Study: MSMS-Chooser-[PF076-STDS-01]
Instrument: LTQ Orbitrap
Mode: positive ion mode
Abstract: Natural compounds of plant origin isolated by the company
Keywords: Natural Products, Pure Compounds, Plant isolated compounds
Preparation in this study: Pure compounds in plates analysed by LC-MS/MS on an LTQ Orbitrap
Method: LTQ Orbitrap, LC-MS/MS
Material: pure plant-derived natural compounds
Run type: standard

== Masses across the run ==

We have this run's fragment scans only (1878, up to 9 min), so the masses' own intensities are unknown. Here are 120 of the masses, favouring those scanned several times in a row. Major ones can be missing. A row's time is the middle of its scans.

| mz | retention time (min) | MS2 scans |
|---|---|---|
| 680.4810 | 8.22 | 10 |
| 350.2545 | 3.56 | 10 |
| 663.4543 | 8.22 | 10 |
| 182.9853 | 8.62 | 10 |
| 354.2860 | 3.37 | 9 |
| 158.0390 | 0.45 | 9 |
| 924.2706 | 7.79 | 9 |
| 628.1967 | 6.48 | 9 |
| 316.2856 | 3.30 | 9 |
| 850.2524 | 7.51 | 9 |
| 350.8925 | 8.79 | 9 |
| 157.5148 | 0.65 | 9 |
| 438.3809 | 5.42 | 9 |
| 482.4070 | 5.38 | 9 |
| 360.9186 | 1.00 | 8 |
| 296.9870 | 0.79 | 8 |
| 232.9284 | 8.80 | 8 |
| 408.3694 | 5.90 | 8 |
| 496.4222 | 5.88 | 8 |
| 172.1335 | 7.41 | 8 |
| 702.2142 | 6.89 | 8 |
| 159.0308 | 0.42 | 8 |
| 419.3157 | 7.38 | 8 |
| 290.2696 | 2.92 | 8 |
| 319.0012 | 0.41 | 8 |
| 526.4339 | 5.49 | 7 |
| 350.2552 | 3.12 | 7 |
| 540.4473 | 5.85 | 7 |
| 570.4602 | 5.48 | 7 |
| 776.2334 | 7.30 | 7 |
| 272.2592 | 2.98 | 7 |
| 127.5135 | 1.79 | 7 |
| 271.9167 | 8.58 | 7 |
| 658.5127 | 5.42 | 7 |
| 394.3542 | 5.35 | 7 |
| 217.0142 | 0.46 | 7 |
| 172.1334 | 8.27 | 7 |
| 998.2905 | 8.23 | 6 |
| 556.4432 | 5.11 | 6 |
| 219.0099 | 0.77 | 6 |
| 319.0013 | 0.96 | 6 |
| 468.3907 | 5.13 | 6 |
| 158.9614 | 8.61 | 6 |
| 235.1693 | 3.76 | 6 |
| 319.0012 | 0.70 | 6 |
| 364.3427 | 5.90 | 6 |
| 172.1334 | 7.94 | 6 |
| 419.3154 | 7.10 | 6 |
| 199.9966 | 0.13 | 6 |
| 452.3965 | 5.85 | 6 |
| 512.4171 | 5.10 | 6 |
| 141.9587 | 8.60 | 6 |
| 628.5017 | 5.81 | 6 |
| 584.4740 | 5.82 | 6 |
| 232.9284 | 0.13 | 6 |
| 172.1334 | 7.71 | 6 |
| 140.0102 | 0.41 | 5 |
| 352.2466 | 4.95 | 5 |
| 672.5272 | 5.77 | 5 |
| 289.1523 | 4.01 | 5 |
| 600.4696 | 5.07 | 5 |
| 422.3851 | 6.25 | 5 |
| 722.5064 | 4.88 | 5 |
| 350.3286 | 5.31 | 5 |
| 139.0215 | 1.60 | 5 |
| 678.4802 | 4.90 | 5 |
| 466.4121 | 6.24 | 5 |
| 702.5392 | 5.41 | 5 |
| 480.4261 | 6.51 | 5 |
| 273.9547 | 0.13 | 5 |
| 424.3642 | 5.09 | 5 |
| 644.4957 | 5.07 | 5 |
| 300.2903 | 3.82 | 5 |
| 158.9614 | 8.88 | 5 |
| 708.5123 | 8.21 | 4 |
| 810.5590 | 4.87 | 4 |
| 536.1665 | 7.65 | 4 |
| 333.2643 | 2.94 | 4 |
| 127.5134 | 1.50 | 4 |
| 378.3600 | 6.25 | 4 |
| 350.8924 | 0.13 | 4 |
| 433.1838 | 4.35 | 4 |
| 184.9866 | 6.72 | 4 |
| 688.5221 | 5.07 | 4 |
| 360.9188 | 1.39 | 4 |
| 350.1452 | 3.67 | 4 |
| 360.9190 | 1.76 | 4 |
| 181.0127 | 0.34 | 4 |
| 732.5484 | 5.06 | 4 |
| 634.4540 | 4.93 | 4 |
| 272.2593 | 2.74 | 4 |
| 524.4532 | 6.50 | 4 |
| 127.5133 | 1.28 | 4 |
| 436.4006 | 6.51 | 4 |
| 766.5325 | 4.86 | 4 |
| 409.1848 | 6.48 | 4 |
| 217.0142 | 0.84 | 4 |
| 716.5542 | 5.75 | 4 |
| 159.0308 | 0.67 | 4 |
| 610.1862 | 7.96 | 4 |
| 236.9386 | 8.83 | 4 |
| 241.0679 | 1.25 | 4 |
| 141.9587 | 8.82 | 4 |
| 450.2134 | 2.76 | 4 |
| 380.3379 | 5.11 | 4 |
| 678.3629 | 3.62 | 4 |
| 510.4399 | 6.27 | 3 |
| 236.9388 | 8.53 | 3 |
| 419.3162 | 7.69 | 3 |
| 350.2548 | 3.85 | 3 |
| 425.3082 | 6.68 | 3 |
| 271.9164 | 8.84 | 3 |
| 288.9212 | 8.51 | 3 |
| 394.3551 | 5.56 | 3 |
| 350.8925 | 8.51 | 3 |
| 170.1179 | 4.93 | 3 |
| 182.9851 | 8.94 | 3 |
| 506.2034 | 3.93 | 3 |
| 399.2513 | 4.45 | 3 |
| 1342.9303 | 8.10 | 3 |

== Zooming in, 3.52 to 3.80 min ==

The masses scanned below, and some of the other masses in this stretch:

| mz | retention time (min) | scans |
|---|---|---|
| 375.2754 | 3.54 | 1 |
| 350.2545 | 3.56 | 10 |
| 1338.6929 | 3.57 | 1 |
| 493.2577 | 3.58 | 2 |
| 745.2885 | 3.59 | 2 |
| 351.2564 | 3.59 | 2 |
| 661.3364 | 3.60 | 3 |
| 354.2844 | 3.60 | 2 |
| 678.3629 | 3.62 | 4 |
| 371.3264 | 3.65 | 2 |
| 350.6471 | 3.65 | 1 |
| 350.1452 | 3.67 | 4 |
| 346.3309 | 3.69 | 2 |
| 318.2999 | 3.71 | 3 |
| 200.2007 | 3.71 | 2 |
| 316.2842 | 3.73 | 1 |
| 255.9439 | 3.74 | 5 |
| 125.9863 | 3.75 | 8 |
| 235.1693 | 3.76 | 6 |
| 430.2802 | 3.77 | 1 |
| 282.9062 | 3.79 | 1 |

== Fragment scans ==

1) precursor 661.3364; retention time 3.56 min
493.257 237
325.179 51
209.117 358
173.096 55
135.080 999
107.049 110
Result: Tentatively CC(C)(c1ccc(OCC(O)CO)cc1)c1ccc(OCC(O)COc2ccc(C(C)(C)c3ccc(OCC(O)CO)cc3)cc2)cc1 (C39H48O9, [M+H]+). Likely class: Benzene and substituted derivatives.
Candidates for C39H48O9 [M+H]+, with the chance of each:
- CC(C)(c1ccc(OCC(O)CO)cc1)c1ccc(OCC(O)COc2ccc(C(C)(C)c3ccc(OCC(O)CO)cc3)cc2)cc1 (0.66)
- COC(O)COc1ccc(C(C)(C)c2ccc(OCC(O)COc3ccc(C(C)(C)c4ccc(OCC(O)OC)cc4)cc3)cc2)cc1 (0.11)
- none of these (0.23)
Fragment ions:
- m/z 107.049 C7H7O+
- m/z 135.080 C9H11O+
- m/z 173.096 C12H13O+
- m/z 209.117 C12H17O3+
- m/z 325.179 C21H25O3+
- m/z 493.257 C30H37O6+ loss of C9H12O3

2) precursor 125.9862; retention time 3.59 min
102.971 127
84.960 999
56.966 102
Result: Probably not a sample metabolite as such: calcium adduct ion, CaC3H4NO2+.

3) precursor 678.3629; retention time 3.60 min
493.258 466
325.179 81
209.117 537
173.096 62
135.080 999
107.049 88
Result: Elutes with scan 1, and the two masses fit one molecule, C39H48O9, as [M+H]+ there and [M+NH4]+ here. Tentatively CC(C)(c1ccc(OCC(O)CO)cc1)c1ccc(OCC(O)COc2ccc(C(C)(C)c3ccc(OCC(O)CO)cc3)cc2)cc1 (C39H48O9, [M+NH4]+). Likely class: Benzene and substituted derivatives.
Candidates for C39H48O9 [M+NH4]+, with the chance of each:
- CC(C)(c1ccc(OCC(O)CO)cc1)c1ccc(OCC(O)COc2ccc(C(C)(C)c3ccc(OCC(O)CO)cc3)cc2)cc1 (0.56)
- COC(O)COc1ccc(C(C)(C)c2ccc(OCC(O)COc3ccc(C(C)(C)c4ccc(OCC(O)OC)cc4)cc3)cc2)cc1 (0.09)
- none of these (0.35)
Fragment ions:
- m/z 107.049 C7H7O+
- m/z 135.080 C9H11O+
- m/z 173.096 C12H13O+
- m/z 209.117 C12H17O3+
- m/z 325.179 C21H25O3+
- m/z 493.258 C30H37O6+ loss of C9H15NO3

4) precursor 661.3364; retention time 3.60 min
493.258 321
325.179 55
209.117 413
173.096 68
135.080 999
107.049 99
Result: Tentatively CC(C)(c1ccc(OCC(O)CO)cc1)c1ccc(OCC(O)COc2ccc(C(C)(C)c3ccc(OCC(O)CO)cc3)cc2)cc1 (C39H48O9, [M+H]+). Likely class: Benzene and substituted derivatives.
Candidates for C39H48O9 [M+H]+, with the chance of each:
- CC(C)(c1ccc(OCC(O)CO)cc1)c1ccc(OCC(O)COc2ccc(C(C)(C)c3ccc(OCC(O)CO)cc3)cc2)cc1 (0.66)
- COC(O)COc1ccc(C(C)(C)c2ccc(OCC(O)COc3ccc(C(C)(C)c4ccc(OCC(O)OC)cc4)cc3)cc2)cc1 (0.11)
- none of these (0.23)
Fragment ions:
- m/z 107.049 C7H7O+
- m/z 135.080 C9H11O+
- m/z 173.096 C12H13O+
- m/z 209.117 C12H17O3+
- m/z 325.179 C21H25O3+
- m/z 493.258 C30H37O6+ loss of C9H12O3

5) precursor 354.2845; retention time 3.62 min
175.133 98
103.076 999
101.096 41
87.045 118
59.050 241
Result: C17H40NO6+; most likely C17H36O6 as [M+NH4]+. No structure assigned. Likely class: Organooxygen compounds.
Candidates for C17H36O6 [M+NH4]+, with the chance of each:
- CCCCOCCOCCOCOCCOCCOCCCC (0.42)
- none of these (0.58)
Fragment ions:
- m/z 59.050 C3H7O+
- m/z 87.045 C4H7O2+
- m/z 101.096 C6H13O+
- m/z 103.076 C5H11O2+
- m/z 175.133 C9H19O3+

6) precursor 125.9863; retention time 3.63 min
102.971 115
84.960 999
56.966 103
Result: Probably not a sample metabolite as such: calcium adduct ion, CaC3H4NO2+.

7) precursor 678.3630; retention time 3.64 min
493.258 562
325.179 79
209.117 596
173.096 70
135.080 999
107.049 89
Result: Comes out with scan 1, and together they fit one molecule, C39H48O9, as [M+H]+ there and [M+NH4]+ here. Tentatively CC(C)(c1ccc(OCC(O)CO)cc1)c1ccc(OCC(O)COc2ccc(C(C)(C)c3ccc(OCC(O)CO)cc3)cc2)cc1 (C39H48O9, [M+NH4]+). Likely class: Benzene and substituted derivatives.
Candidates for C39H48O9 [M+NH4]+, with the chance of each:
- CC(C)(c1ccc(OCC(O)CO)cc1)c1ccc(OCC(O)COc2ccc(C(C)(C)c3ccc(OCC(O)CO)cc3)cc2)cc1 (0.56)
- COC(O)COc1ccc(C(C)(C)c2ccc(OCC(O)COc3ccc(C(C)(C)c4ccc(OCC(O)OC)cc4)cc3)cc2)cc1 (0.09)
- none of these (0.35)
Fragment ions:
- m/z 107.049 C7H7O+
- m/z 135.080 C9H11O+
- m/z 173.096 C12H13O+
- m/z 209.117 C12H17O3+
- m/z 325.179 C21H25O3+
- m/z 493.258 C30H37O6+ loss of C9H15NO3

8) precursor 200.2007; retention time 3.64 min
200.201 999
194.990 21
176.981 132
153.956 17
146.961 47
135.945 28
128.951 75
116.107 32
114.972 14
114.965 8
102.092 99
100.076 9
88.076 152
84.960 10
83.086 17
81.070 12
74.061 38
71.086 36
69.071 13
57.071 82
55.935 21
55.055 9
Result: C12H26NO+; most likely C12H25NO as [M+H]+. No structure assigned.
Candidates for C12H25NO [M+H]+, with the chance of each:
- Dodecanamide, CCCCCCCCCCCC(N)=O (0.19)
- none of these (0.81)
Fragment ions:
- m/z 55.055 C4H7+ loss of C8H19NO
- m/z 57.071 C4H9+ loss of C8H17NO
- m/z 69.071 C5H9+ loss of C7H17NO
- m/z 71.086 C5H11+ loss of C7H15NO
- m/z 74.061 C3H8NO+ loss of C9H18
- m/z 81.070 C6H9+
- m/z 83.086 C6H11+ loss of C6H15NO
- m/z 88.076 C4H10NO+ loss of C8H16
- m/z 100.076 C5H10NO+ loss of C7H16
- m/z 102.092 C5H12NO+ loss of C7H14
- m/z 116.107 C6H14NO+ loss of C6H12
- m/z 200.201 C12H26NO+ (precursor)

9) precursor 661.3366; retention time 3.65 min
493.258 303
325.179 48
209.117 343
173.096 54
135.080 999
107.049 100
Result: Tentatively CC(C)(c1ccc(OCC(O)CO)cc1)c1ccc(OCC(O)COc2ccc(C(C)(C)c3ccc(OCC(O)CO)cc3)cc2)cc1 (C39H48O9, [M+H]+). Likely class: Benzene and substituted derivatives.
Candidates for C39H48O9 [M+H]+, with the chance of each:
- CC(C)(c1ccc(OCC(O)CO)cc1)c1ccc(OCC(O)COc2ccc(C(C)(C)c3ccc(OCC(O)CO)cc3)cc2)cc1 (0.66)
- COC(O)COc1ccc(C(C)(C)c2ccc(OCC(O)COc3ccc(C(C)(C)c4ccc(OCC(O)OC)cc4)cc3)cc2)cc1 (0.11)
- none of these (0.23)
Fragment ions:
- m/z 107.049 C7H7O+
- m/z 135.080 C9H11O+
- m/z 173.096 C12H13O+
- m/z 209.117 C12H17O3+
- m/z 325.179 C21H25O3+
- m/z 493.258 C30H37O6+ loss of C9H12O3

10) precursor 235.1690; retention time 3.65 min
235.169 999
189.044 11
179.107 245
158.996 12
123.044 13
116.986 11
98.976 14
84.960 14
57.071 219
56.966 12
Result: [M+H]+ of C15H22O2, probably 3,5-Ditert-butyl-4-hydroxybenzaldehyde, CC(C)(C)c1cc(C=O)cc(C(C)(C)C)c1O.
Candidates for C15H22O2 [M+H]+, with the chance of each:
- 3,5-Ditert-butyl-4-hydroxybenzaldehyde, CC(C)(C)c1cc(C=O)cc(C(C)(C)C)c1O (0.88)
- 3,5-Di-tert-butylsalicylaldehyde, CC(C)(C)c1cc(C=O)c(O)c(C(C)(C)C)c1 (0.06)
- none of these (0.06)
Fragment ions:
- m/z 57.071 C4H9+ (piece *C(C)(C)C)
- m/z 123.044 C7H7O2+ loss of C8H16
- m/z 179.107 C11H15O2+ (piece *c1cc(C=O)cc(C(C)(C)C)c1O)
- m/z 235.169 C15H23O2+ (precursor)

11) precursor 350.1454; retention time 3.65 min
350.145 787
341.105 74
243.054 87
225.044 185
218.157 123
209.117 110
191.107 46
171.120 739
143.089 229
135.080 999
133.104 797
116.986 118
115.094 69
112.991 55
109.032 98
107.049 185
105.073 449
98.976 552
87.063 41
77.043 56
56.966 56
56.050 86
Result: Fragments with one fitting formula: 56.050 C3H6N+. Candidate ion formulas, none certain: C15H28NO4S2+ 0.19; C18H24NO4S+ 0.09.

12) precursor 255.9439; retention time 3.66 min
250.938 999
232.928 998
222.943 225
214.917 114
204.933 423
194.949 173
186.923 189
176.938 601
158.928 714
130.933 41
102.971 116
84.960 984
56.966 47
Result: Likely inorganic or metal-containing ion.

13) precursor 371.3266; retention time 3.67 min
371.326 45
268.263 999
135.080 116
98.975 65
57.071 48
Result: Level 3: C21H43N2O3 | [M]+ | Myristamidopropyl betaine or isomer | CCCCCCCCCCCCCC(=O)NCCC[N+](C)(C)CC(=O)O The spectrum does not place double bonds or branches.
Fragment ions:
- m/z 57.071 C4H9+
- m/z 268.263 C17H34NO+ loss of C4H9NO2
- m/z 371.326 C21H43N2O3+ (precursor)

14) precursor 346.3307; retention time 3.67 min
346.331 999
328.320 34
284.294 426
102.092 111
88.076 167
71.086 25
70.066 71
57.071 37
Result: [M+H]+ of C20H43NO3; a weak lead is 2-[2-(2-hydroxyethoxy)ethyl-tetradecylamino]ethanol, CCCCCCCCCCCCCCN(CCO)CCOCCO or something close to it. Likely class: Organonitrogen compounds.
Fragment ions:
- m/z 57.071 C4H9+
- m/z 70.066 C4H8N+
- m/z 71.086 C5H11+
- m/z 88.076 C4H10NO+
- m/z 102.092 C5H12NO+
- m/z 284.294 C18H38NO+ loss of C2H6O2
- m/z 328.320 C20H42NO2+ loss of H2O
- m/z 346.331 C20H44NO3+ (precursor)

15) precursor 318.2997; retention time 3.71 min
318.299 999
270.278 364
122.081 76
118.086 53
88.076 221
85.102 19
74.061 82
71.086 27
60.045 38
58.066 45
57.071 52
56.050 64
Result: [M+H]+ of C18H39NO3; a weak lead is N,N-bis(2-hydroxyethyl)tetradecan-1-amine oxide, CCCCCCCCCCCCCC[N+]([O-])(CCO)CCO or something close to it. Likely class: Organonitrogen compounds.
Fragment ions:
- m/z 56.050 C3H6N+
- m/z 57.071 C4H9+
- m/z 58.066 C3H8N+
- m/z 60.045 C2H6NO+
- m/z 71.086 C5H11+
- m/z 74.061 C3H8NO+
- m/z 85.102 C6H13+
- m/z 88.076 C4H10NO+
- m/z 118.086 C5H12NO2+
- m/z 122.081 C4H12NO3+ loss of C14H28
- m/z 270.278 C17H36NO+ loss of CH4O2
- m/z 318.299 C18H40NO3+ (precursor)

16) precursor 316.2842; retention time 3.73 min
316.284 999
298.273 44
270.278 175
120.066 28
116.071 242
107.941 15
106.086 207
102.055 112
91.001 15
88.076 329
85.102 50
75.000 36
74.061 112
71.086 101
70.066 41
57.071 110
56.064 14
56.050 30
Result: C18H38NO3+; most likely C18H37NO3 as [M+H]+. No structure assigned. Likely class: Carboxylic acids and derivatives.
Candidates for C18H37NO3 [M+H]+, with the chance of each:
- 2-[2-hydroxyethyl(tetradecyl)amino]acetic acid, CCCCCCCCCCCCCCN(CCO)CC(=O)O (0.26)
- CCCCCCCCCCCCCCNC(C(=O)O)C(C)O (0.04)
- none of these (0.70)
Fragment ions:
- m/z 56.050 C3H6N+
- m/z 57.071 C4H9+
- m/z 70.066 C4H8N+
- m/z 71.086 C5H11+
- m/z 74.061 C3H8NO+
- m/z 85.102 C6H13+
- m/z 88.076 C4H10NO+
- m/z 102.055 C4H8NO2+
- m/z 106.086 C4H12NO2+
- m/z 116.071 C5H10NO2+
- m/z 120.066 C4H10NO3+ loss of C14H28
- m/z 270.278 C17H36NO+ loss of CH2O2
- m/z 298.273 C18H36NO2+ loss of H2O
- m/z 316.284 C18H38NO3+ (precursor)

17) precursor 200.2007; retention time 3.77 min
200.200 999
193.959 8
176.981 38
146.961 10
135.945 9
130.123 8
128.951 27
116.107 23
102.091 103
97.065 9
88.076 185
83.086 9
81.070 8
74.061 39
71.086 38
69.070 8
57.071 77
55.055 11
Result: [M+H]+ of C12H25NO; probably Dodecanamide, CCCCCCCCCCCC(N)=O or a near isomer. Likely class: Fatty Acyls.
Fragment ions:
- m/z 55.055 C4H7+ loss of C8H19NO
- m/z 57.071 C4H9+ loss of C8H17NO
- m/z 69.070 C5H9+ loss of C7H17NO
- m/z 71.086 C5H11+ loss of C7H15NO
- m/z 74.061 C3H8NO+ loss of C9H18
- m/z 81.070 C6H9+
- m/z 83.086 C6H11+ loss of C6H15NO
- m/z 88.076 C4H10NO+ loss of C8H16
- m/z 97.065 C6H9O+
- m/z 102.091 C5H12NO+ loss of C7H14
- m/z 116.107 C6H14NO+ loss of C6H12
- m/z 130.123 C7H16NO+ loss of C5H10
- m/z 200.200 C12H26NO+ (precursor)

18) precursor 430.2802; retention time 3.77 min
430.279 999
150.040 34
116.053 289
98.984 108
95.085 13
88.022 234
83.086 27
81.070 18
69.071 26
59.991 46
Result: Fragments with one fitting formula: 83.086 C6H11+, 81.070 C6H9+, 69.071 C5H9+.

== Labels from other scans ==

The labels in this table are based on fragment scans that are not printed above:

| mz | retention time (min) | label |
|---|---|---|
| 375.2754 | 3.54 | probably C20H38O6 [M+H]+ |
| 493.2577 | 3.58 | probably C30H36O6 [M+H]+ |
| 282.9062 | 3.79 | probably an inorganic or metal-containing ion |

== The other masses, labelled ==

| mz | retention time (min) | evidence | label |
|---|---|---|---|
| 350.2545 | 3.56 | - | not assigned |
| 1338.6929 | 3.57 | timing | probably [2M+NH4]+ of the molecule that gives 661.3364 (C39H48O9), usually a lab contaminant |
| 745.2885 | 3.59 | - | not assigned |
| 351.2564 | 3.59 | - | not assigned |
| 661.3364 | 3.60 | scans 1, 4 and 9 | tentatively CC(C)(c1ccc(OCC(O)CO)cc1)c1ccc(OCC(O)COc2ccc(C(C)(C)c3ccc(OCC(O)CO)cc3)cc2)cc1, C39H48O9 [M+H]+, usually a lab contaminant |
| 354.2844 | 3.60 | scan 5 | probably C17H36O6 [M+NH4]+ |
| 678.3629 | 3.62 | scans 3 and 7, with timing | probably [M+NH4]+ of the molecule that gives 661.3364 (C39H48O9), usually a lab contaminant |
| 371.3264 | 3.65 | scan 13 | tentatively Myristamidopropyl betaine or an isomer, C21H43N2O3 [M]+, usually a lab contaminant |
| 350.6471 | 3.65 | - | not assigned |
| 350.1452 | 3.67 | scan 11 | not assigned |
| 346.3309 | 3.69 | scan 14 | tentatively 2-[2-(2-hydroxyethoxy)ethyl-tetradecylamino]ethanol or an isomer, C20H43NO3 [M+H]+, usually a lab contaminant |
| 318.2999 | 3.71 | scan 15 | tentatively N,N-bis(2-hydroxyethyl)tetradecan-1-amine oxide or an isomer, C18H39NO3 [M+H]+, usually a lab contaminant |
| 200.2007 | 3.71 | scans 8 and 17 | likely Dodecanamide or an isomer, C12H25NO [M+H]+, usually a lab contaminant |
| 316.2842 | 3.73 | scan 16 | probably C18H37NO3 [M+H]+ |
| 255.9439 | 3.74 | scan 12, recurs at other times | probably an inorganic or metal-containing ion (perhaps background, or a peak's tail) |
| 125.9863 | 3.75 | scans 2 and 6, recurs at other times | probably a calcium adduct ion (perhaps background, or a peak's tail) |
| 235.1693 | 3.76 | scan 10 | likely 3,5-Ditert-butyl-4-hydroxybenzaldehyde, C15H22O2 [M+H]+, usually a lab contaminant |
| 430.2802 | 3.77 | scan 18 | not assigned |

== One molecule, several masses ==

- At 3.60 min, 3 masses probably come from one molecule, tentatively CC(C)(c1ccc(OCC(O)CO)cc1)c1ccc(OCC(O)COc2ccc(C(C)(C)c3ccc(OCC(O)CO)cc3)cc2)cc1 (C39H48O9), usually a lab contaminant: 661.3364 [M+H]+, 678.3629 [M+NH4]+ and 1338.6929 [2M+NH4]+.